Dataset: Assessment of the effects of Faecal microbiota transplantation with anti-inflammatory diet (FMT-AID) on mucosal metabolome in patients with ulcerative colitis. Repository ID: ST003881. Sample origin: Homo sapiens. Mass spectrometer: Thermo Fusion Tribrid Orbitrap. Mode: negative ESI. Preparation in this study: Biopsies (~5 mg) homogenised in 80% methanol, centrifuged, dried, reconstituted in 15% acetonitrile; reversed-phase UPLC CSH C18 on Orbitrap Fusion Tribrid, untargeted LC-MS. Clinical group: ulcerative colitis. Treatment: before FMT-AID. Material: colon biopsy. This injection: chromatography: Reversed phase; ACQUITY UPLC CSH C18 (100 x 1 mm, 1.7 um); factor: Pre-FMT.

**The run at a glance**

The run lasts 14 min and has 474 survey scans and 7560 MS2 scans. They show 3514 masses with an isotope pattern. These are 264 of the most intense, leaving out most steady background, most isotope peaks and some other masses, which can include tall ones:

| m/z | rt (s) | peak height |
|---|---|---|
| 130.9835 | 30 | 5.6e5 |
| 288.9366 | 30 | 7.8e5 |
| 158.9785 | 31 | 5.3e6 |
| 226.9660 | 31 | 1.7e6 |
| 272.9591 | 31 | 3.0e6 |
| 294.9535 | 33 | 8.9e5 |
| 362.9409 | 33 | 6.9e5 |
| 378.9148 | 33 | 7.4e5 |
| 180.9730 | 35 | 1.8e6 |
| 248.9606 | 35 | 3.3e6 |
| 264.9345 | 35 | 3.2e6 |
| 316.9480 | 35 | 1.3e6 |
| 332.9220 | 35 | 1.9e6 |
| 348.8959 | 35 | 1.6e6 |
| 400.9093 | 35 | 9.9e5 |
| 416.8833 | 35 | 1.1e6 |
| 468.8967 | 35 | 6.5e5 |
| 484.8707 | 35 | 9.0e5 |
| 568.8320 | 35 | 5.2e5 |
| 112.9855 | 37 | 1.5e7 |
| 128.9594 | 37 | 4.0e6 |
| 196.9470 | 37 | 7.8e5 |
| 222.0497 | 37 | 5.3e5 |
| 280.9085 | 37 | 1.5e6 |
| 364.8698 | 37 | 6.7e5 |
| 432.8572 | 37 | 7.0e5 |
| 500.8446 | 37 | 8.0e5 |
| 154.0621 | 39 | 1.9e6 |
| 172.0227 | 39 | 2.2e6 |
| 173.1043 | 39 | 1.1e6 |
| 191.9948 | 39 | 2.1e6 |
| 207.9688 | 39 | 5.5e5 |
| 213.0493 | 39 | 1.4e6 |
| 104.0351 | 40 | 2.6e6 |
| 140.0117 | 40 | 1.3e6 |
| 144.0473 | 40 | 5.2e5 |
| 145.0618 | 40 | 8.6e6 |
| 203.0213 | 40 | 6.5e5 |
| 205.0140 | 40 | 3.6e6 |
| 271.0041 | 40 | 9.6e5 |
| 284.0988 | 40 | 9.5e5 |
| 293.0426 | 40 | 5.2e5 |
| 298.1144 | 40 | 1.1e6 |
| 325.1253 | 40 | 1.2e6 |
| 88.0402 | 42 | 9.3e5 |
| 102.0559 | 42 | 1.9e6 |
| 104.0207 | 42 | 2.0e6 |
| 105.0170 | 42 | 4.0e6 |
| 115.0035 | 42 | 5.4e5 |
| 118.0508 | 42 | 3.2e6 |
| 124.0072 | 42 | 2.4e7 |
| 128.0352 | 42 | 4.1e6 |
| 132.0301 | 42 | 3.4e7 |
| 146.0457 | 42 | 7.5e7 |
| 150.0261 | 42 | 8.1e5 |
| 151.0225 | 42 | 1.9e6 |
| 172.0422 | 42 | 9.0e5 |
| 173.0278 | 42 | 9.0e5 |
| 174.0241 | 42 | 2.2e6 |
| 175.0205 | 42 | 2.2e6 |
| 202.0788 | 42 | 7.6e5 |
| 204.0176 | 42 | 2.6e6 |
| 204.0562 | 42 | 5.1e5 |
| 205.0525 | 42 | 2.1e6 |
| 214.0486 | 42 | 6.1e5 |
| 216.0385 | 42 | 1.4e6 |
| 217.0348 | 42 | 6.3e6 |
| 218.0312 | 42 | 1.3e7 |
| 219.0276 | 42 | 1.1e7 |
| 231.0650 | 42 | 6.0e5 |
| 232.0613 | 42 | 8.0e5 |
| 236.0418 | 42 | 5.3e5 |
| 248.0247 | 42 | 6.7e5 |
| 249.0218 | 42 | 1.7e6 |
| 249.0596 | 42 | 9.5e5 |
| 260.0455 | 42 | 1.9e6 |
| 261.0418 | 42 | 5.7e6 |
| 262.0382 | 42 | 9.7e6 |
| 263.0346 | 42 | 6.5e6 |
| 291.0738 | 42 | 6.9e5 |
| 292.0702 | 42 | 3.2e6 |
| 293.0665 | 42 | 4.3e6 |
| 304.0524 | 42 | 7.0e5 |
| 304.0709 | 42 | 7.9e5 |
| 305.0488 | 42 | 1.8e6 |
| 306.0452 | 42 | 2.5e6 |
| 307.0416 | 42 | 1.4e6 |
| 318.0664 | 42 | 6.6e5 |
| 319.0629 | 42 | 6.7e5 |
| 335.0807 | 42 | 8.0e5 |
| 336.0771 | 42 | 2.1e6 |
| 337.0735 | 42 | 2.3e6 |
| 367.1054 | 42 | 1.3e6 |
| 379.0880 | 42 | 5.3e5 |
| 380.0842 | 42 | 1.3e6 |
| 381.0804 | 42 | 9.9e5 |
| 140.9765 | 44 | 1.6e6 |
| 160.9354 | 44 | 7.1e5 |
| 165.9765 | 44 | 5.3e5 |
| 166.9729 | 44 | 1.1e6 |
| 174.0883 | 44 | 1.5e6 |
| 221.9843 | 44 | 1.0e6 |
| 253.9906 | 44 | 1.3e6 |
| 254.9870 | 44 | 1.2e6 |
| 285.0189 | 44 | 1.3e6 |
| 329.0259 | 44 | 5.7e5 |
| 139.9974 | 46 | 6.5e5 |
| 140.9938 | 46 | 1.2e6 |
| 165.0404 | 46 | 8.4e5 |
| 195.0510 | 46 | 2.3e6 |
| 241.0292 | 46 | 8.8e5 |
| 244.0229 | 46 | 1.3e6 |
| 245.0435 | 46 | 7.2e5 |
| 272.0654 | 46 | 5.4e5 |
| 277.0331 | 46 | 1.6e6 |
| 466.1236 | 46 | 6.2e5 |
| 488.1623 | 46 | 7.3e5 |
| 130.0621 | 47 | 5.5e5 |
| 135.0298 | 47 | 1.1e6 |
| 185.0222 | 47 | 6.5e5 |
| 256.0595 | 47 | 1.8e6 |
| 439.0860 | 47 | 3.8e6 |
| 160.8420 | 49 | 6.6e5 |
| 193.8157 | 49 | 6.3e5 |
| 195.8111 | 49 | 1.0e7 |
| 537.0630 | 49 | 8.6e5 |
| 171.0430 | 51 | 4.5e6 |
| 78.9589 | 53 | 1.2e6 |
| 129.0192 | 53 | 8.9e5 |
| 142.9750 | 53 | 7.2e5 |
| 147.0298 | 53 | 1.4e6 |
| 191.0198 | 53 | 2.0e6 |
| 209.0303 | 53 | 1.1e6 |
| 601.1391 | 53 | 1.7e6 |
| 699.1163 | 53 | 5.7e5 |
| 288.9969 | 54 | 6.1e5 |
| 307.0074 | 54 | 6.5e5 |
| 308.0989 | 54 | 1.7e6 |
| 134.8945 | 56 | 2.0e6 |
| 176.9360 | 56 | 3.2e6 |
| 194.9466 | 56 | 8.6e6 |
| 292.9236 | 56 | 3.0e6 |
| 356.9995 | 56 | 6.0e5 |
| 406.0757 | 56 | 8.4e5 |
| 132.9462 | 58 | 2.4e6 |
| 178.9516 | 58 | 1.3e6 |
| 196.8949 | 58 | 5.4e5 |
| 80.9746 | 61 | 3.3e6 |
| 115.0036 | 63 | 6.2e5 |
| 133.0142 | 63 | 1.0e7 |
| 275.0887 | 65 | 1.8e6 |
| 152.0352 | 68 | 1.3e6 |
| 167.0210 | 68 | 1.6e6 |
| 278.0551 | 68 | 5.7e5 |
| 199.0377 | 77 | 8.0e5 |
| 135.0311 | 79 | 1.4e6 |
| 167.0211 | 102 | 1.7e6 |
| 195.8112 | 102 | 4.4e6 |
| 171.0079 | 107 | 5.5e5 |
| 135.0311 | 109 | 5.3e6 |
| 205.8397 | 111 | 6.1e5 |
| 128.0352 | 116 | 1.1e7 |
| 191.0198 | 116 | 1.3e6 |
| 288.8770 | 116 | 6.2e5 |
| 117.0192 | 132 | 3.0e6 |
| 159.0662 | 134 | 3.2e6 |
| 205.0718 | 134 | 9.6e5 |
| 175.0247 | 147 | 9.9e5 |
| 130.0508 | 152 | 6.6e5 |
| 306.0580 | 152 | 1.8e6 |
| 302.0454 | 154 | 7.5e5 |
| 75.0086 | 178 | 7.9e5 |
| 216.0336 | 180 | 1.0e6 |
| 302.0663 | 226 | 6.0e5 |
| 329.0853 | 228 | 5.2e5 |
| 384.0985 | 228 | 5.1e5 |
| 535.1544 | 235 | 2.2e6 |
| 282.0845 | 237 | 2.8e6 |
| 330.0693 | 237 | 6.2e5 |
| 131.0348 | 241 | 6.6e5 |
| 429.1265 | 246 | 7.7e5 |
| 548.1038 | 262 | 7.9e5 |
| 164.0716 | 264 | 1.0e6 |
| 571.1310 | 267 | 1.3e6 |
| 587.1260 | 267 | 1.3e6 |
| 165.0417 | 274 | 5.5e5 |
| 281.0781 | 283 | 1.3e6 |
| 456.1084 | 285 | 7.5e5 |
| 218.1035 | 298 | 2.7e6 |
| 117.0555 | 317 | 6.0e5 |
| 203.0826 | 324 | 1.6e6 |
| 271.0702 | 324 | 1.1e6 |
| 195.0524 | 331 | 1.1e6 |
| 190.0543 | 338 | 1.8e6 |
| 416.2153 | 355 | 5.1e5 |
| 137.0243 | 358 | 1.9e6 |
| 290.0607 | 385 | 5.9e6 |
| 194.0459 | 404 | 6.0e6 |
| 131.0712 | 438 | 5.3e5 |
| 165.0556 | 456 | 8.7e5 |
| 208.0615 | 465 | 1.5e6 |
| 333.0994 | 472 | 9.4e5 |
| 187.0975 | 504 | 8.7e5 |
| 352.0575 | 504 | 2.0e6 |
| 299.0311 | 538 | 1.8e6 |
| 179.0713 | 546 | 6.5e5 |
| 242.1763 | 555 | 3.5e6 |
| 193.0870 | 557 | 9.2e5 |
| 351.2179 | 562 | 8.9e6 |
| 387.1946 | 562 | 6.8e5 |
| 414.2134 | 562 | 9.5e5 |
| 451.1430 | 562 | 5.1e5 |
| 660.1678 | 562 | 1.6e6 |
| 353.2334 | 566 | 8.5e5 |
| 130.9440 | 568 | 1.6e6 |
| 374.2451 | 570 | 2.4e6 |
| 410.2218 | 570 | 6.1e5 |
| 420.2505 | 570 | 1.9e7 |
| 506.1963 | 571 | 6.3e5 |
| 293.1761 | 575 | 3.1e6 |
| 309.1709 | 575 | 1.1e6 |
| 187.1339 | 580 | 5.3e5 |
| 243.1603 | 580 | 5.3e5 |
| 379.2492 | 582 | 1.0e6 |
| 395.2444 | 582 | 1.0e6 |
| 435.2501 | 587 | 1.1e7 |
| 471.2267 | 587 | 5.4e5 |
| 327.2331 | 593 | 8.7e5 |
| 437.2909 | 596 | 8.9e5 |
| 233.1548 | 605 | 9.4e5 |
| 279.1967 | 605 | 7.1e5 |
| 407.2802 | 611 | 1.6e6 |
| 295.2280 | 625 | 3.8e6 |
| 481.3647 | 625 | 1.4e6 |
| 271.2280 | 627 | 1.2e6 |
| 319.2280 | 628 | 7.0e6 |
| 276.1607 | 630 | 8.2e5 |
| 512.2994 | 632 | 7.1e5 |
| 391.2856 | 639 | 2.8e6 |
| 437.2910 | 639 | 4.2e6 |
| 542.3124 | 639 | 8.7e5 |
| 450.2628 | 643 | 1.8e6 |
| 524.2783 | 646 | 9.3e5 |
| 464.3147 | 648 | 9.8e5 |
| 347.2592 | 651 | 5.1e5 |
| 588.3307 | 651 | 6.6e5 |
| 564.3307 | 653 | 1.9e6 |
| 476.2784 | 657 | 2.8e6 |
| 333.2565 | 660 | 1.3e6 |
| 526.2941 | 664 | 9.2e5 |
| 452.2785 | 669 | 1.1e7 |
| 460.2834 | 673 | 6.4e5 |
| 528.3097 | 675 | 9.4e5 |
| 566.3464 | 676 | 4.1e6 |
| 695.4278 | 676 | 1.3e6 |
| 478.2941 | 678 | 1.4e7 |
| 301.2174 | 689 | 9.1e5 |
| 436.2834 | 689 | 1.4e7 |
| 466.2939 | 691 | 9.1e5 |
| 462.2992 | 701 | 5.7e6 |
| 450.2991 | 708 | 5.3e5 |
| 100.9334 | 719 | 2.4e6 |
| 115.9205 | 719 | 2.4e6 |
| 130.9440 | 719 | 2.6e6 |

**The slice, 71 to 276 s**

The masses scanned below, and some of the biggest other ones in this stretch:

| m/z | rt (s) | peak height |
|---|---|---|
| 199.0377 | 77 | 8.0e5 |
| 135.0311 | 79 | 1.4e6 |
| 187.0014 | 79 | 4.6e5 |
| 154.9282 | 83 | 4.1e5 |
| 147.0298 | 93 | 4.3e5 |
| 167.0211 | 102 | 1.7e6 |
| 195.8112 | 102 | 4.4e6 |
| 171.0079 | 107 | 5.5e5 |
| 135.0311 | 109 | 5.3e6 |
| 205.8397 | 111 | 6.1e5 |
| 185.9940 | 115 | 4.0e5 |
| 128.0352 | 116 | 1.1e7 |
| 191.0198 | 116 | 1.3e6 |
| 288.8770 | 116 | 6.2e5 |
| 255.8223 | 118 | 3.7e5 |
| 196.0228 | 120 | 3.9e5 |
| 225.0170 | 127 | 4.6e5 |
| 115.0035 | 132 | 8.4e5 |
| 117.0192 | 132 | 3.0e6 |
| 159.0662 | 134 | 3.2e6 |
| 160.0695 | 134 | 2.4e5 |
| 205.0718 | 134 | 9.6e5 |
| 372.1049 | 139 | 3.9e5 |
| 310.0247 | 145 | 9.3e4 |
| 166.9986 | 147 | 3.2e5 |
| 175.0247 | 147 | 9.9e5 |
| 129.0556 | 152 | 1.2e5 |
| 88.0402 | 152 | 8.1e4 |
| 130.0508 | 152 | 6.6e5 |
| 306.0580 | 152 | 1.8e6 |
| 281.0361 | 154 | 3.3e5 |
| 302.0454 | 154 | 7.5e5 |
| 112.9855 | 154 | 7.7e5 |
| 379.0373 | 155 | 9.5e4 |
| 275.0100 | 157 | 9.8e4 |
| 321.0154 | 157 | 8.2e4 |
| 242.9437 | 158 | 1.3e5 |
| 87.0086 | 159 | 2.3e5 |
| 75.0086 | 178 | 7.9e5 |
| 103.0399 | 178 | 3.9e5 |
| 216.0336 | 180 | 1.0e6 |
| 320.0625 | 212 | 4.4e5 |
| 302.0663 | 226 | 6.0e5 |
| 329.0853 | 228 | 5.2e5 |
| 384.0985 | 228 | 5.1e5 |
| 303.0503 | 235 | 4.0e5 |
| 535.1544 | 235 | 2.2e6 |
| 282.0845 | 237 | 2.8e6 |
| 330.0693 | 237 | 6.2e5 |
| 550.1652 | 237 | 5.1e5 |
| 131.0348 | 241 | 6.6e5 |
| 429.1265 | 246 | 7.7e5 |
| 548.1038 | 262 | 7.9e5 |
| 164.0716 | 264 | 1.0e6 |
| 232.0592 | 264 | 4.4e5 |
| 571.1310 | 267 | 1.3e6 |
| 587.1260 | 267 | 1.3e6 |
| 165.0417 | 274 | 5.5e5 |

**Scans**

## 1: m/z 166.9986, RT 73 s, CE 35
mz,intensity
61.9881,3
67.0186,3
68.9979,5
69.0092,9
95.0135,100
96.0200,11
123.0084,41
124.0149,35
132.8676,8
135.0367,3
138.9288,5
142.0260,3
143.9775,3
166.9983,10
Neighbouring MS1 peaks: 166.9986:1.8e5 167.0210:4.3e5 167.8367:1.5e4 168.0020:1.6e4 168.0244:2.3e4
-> Ion C7H3O5-, likely [M-H]- of C7H4O5; structure open.
Assigned peaks:
- 166.9983: C7H3O5- (precursor)
- 95.0135: C5H3O2- (loss of C2O3)
- 68.9979: C3HO2- (loss of C4H2O3)
Structure candidates for C7H4O5 [M-H]-, most likely first:
- O=C(O)C1=CC(=O)C(O)=CC1=O (in silico) (9%)
- 2-oxo-3-(5-oxofuran-2-ylidene)propanoic acid, O=C1C=CC(=CC(=O)C(=O)O)O1 (8%)
- 6-formyl-4-oxopyran-2-carboxylic acid, O=Cc1cc(=O)cc(C(=O)O)o1 (6%)
- 3-(2,5-dioxofuran-3-yl)prop-2-enoic acid, O=C(O)C=CC1=CC(=O)OC1=O (6%)
- not listed (71%)

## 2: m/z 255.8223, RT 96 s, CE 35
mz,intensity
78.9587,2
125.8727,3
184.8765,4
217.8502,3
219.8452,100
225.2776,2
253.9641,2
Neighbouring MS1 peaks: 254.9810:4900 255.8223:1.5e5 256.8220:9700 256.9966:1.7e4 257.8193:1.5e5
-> Reads as inorganic or metal-containing ion.

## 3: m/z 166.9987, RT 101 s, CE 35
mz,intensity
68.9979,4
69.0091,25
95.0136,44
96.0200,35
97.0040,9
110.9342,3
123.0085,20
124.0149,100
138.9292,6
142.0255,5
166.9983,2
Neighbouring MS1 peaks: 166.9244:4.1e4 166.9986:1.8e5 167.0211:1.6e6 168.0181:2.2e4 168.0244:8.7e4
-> Ion C7H3O5-, likely [M-H]- of C7H4O5; structure open. The spectrum may be mixed.

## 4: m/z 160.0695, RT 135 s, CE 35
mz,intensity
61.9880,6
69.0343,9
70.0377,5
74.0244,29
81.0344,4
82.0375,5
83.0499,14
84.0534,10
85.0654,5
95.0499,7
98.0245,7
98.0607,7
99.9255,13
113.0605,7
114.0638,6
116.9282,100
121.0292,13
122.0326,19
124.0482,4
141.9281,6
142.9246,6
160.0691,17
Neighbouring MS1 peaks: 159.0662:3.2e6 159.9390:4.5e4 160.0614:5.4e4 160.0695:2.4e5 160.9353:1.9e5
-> Tentative composition C7H11O4-. The selected precursor is its M+1 isotope peak.

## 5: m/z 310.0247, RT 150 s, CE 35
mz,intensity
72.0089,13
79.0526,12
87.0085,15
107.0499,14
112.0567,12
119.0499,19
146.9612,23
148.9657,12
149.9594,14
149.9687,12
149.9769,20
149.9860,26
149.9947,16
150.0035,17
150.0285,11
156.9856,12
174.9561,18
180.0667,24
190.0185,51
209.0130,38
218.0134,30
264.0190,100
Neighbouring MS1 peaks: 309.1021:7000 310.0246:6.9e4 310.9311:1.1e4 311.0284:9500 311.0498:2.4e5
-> Losses from the precursor: CH2O2 to 264.0190.

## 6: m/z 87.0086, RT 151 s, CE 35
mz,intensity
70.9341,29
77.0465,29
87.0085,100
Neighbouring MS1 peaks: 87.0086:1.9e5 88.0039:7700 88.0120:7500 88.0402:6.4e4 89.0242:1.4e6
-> Tentative composition C3H3O3-. This scan alone may not settle the call.

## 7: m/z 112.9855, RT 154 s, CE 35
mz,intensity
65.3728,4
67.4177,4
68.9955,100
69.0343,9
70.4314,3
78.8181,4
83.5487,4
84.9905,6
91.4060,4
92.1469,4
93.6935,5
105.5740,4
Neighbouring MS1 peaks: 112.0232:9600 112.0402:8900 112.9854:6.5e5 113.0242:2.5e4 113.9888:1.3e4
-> Likely Trifluoroacetic acid, O=C(O)C(F)(F)F (C2HF3O2, [M-H]-).
Assigned peaks:
- 84.9905: CF3O- (loss of CO)
- 68.9955: CF3- (loss of CO2)
Structure candidates for C2HF3O2 [M-H]-, most likely first:
- Trifluoroacetic acid, O=C(O)C(F)(F)F (81%)
- not listed (19%)

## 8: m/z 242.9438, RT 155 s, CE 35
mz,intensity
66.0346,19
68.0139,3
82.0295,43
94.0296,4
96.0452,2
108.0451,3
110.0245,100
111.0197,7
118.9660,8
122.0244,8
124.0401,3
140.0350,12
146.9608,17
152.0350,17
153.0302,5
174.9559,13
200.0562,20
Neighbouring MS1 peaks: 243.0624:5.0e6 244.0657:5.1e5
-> No annotation. The spectrum may be mixed.

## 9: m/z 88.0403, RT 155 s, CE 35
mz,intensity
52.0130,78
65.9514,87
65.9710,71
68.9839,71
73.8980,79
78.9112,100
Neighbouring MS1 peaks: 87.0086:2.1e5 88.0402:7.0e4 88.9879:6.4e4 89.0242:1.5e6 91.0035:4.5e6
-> Tentative composition C3H6NO2-. May be an in-source fragment. Much of the strong signal is not assigned to this ion.

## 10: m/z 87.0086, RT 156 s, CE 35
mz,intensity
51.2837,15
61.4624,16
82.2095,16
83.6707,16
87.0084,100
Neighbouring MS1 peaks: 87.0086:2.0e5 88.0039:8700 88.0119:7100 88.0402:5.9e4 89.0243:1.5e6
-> Tentative composition C3H3O3-. This ion alone may not settle the call.

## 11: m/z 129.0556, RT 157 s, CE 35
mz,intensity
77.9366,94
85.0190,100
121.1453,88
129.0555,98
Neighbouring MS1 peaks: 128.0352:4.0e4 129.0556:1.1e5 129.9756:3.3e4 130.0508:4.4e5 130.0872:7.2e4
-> Tentative composition C6H9O3-. This scan alone may not settle the call. Much of the strong signal is not assigned to this ion.

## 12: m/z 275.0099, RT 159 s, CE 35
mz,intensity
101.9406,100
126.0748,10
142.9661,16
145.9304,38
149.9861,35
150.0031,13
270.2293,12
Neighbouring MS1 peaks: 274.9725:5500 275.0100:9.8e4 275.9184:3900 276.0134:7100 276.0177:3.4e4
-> Reads as inorganic or metal-containing ion.

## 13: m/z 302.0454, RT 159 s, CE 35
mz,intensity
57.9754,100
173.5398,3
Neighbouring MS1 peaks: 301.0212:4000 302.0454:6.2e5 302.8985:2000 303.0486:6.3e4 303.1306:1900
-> Tentative composition C10H12N3O6S-. This scan alone may not settle the call.
Assigned peaks:
- 57.9754: CNS-

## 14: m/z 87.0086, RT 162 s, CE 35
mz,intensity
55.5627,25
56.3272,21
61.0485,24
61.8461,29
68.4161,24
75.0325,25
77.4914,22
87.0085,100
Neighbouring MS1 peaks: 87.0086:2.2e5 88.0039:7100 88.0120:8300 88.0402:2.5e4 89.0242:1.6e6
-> Tentative composition C3H3O3-. This ion alone may not settle the call. Much of the strong signal is not assigned to this ion.

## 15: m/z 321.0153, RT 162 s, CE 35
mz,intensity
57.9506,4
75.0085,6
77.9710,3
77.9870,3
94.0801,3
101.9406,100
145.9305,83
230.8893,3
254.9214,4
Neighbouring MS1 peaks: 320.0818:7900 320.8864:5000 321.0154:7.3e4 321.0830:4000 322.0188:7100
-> Reads as inorganic or metal-containing ion.

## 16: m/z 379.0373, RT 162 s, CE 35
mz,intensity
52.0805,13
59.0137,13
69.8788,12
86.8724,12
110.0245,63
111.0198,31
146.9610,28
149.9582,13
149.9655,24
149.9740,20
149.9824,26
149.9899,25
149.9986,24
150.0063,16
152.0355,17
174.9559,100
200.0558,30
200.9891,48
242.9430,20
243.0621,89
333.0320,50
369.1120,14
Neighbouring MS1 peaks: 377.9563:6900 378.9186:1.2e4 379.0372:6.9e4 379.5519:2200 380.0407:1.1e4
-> Losses from the precursor: CH2O2 to 333.0320.

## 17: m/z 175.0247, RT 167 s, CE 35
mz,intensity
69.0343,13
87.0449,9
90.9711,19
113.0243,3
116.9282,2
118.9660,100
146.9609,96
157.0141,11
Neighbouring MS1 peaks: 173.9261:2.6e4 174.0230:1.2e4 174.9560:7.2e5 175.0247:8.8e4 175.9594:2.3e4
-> The ion is C6H7O6-. Much of the strong signal is not assigned to this ion. The spectrum may be mixed.

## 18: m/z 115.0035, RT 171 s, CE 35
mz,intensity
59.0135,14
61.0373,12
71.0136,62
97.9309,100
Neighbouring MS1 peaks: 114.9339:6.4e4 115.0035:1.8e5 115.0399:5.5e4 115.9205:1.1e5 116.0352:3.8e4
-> Likely Fumaric acid, O=C(O)C=CC(=O)O (C4H4O4, [M-H]-).

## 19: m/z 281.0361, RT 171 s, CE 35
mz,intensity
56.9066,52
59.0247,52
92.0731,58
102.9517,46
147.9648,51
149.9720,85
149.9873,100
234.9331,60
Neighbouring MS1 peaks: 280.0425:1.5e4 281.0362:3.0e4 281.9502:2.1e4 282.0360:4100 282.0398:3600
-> Reads as inorganic or metal-containing ion.

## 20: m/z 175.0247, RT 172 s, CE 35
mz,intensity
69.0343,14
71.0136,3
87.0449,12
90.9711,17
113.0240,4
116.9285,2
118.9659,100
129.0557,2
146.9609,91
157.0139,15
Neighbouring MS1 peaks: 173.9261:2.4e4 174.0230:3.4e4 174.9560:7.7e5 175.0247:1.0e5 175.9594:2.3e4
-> The ion is C6H7O6-. Much of the strong signal is not assigned to this ion. The spectrum may be mixed.

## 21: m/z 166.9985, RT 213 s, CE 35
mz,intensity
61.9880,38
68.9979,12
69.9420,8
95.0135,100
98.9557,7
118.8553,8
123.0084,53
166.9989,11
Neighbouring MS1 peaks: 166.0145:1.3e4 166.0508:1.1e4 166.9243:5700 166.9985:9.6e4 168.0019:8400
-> The ion is C7H3O5-.
Assigned peaks:
- 166.9989: C7H3O5- (precursor)
- 95.0135: C5H3O2- (loss of C2O3)
- 68.9979: C3HO2- (loss of C4H2O3)

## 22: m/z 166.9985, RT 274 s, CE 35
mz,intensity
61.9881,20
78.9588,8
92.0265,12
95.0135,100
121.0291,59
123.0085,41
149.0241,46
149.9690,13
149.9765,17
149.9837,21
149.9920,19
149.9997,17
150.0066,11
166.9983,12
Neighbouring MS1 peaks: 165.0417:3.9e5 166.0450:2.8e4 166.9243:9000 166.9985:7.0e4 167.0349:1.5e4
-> The ion is C7H3O5-. This scan alone may not settle the call. Much of the strong signal is not assigned to this ion.

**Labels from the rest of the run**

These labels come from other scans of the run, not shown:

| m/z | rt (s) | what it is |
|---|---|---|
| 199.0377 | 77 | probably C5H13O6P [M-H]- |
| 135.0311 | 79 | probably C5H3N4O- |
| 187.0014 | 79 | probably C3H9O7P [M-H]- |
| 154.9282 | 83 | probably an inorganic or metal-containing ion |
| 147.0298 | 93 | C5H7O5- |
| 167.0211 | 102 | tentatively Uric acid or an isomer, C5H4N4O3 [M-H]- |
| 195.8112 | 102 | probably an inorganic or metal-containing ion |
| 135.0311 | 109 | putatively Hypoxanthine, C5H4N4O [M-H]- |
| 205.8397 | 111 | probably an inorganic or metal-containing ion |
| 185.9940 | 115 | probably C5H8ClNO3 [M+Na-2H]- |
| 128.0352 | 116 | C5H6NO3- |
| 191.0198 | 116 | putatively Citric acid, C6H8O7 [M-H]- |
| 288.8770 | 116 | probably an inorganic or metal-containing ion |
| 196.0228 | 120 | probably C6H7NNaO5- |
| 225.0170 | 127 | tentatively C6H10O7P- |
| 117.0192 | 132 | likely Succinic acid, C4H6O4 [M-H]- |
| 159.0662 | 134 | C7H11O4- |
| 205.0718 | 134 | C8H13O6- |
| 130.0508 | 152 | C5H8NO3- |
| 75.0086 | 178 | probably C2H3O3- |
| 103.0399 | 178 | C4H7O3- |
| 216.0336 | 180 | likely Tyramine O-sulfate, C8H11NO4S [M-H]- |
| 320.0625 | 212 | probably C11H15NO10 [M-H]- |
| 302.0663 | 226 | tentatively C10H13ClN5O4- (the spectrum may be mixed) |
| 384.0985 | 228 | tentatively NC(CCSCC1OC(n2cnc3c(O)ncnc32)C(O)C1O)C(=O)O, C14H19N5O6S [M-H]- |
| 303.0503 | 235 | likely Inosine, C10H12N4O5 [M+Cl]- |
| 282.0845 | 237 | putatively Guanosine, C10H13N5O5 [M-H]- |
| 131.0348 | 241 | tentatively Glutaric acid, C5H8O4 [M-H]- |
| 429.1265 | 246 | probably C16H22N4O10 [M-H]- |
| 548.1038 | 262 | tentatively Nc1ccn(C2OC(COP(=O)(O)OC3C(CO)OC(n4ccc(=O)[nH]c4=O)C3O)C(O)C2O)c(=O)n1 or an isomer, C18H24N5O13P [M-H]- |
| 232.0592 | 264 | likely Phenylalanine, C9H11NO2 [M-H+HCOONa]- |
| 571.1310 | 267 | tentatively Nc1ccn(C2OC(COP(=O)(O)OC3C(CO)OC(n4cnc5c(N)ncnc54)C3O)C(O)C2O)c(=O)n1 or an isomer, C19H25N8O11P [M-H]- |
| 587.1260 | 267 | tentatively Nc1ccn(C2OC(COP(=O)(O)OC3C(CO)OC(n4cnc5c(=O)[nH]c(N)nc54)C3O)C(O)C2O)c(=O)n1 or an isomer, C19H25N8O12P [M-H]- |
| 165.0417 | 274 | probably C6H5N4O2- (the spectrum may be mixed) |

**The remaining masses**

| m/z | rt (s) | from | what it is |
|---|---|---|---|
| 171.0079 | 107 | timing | probably [M+Cl]- of the molecule that gives 135.0311 (putatively Hypoxanthine) |
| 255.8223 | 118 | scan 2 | probably an inorganic or metal-containing ion |
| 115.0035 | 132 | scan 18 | likely Fumaric acid, C4H4O4 [M-H]- |
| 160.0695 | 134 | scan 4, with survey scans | probably an isotope peak of 159.0662 |
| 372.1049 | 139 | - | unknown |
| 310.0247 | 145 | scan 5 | unknown |
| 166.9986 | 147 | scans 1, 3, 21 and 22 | probably C7H4O5 [M-H]- |
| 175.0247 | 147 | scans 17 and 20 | probably C6H7O6- (the spectrum may be mixed) |
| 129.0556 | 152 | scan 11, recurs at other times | tentatively C6H9O3- (the spectrum may be mixed) (perhaps background, or a peak's tail) |
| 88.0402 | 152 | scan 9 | tentatively C3H6NO2- (the spectrum may be mixed) |
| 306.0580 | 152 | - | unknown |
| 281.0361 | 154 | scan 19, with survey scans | probably an isotope peak of 279.0391 |
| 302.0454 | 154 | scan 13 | tentatively C10H12N3O6S- |
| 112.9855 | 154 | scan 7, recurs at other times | likely Trifluoroacetic acid, C2HF3O2 [M-H]-, usually a lab contaminant (perhaps background, or a peak's tail) |
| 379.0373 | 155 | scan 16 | unknown |
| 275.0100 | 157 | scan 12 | probably an inorganic or metal-containing ion |
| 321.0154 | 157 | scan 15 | probably an inorganic or metal-containing ion |
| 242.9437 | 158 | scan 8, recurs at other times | unknown (perhaps background, or a peak's tail) |
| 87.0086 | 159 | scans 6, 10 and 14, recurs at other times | tentatively C3H3O3- (perhaps background, or a peak's tail) |
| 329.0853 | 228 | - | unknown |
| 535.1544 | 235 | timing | probably [2M-H]- of the molecule that gives 303.0503 (likely Inosine) |
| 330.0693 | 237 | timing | probably [M+NO3]- of the molecule that gives 303.0503 (likely Inosine) |
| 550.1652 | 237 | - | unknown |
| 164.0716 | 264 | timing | probably [M-H]- of the molecule that gives 232.0592 (likely Phenylalanine) |

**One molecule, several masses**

- At 109 s, 2 masses probably come from one molecule, putatively Hypoxanthine (C5H4N4O): 135.0311 [M-H]- and 171.0079 [M+Cl]-.
- At 235 s, 3 masses probably come from one molecule, likely Inosine (C10H12N4O5): 303.0503 [M+Cl]-, 330.0693 [M+NO3]- and 535.1544 [2M-H]-.
- At 264 s, 2 masses probably come from one molecule, likely Phenylalanine (C9H11NO2): 232.0592 [M-H+HCOONa]- and 164.0716 [M-H]-.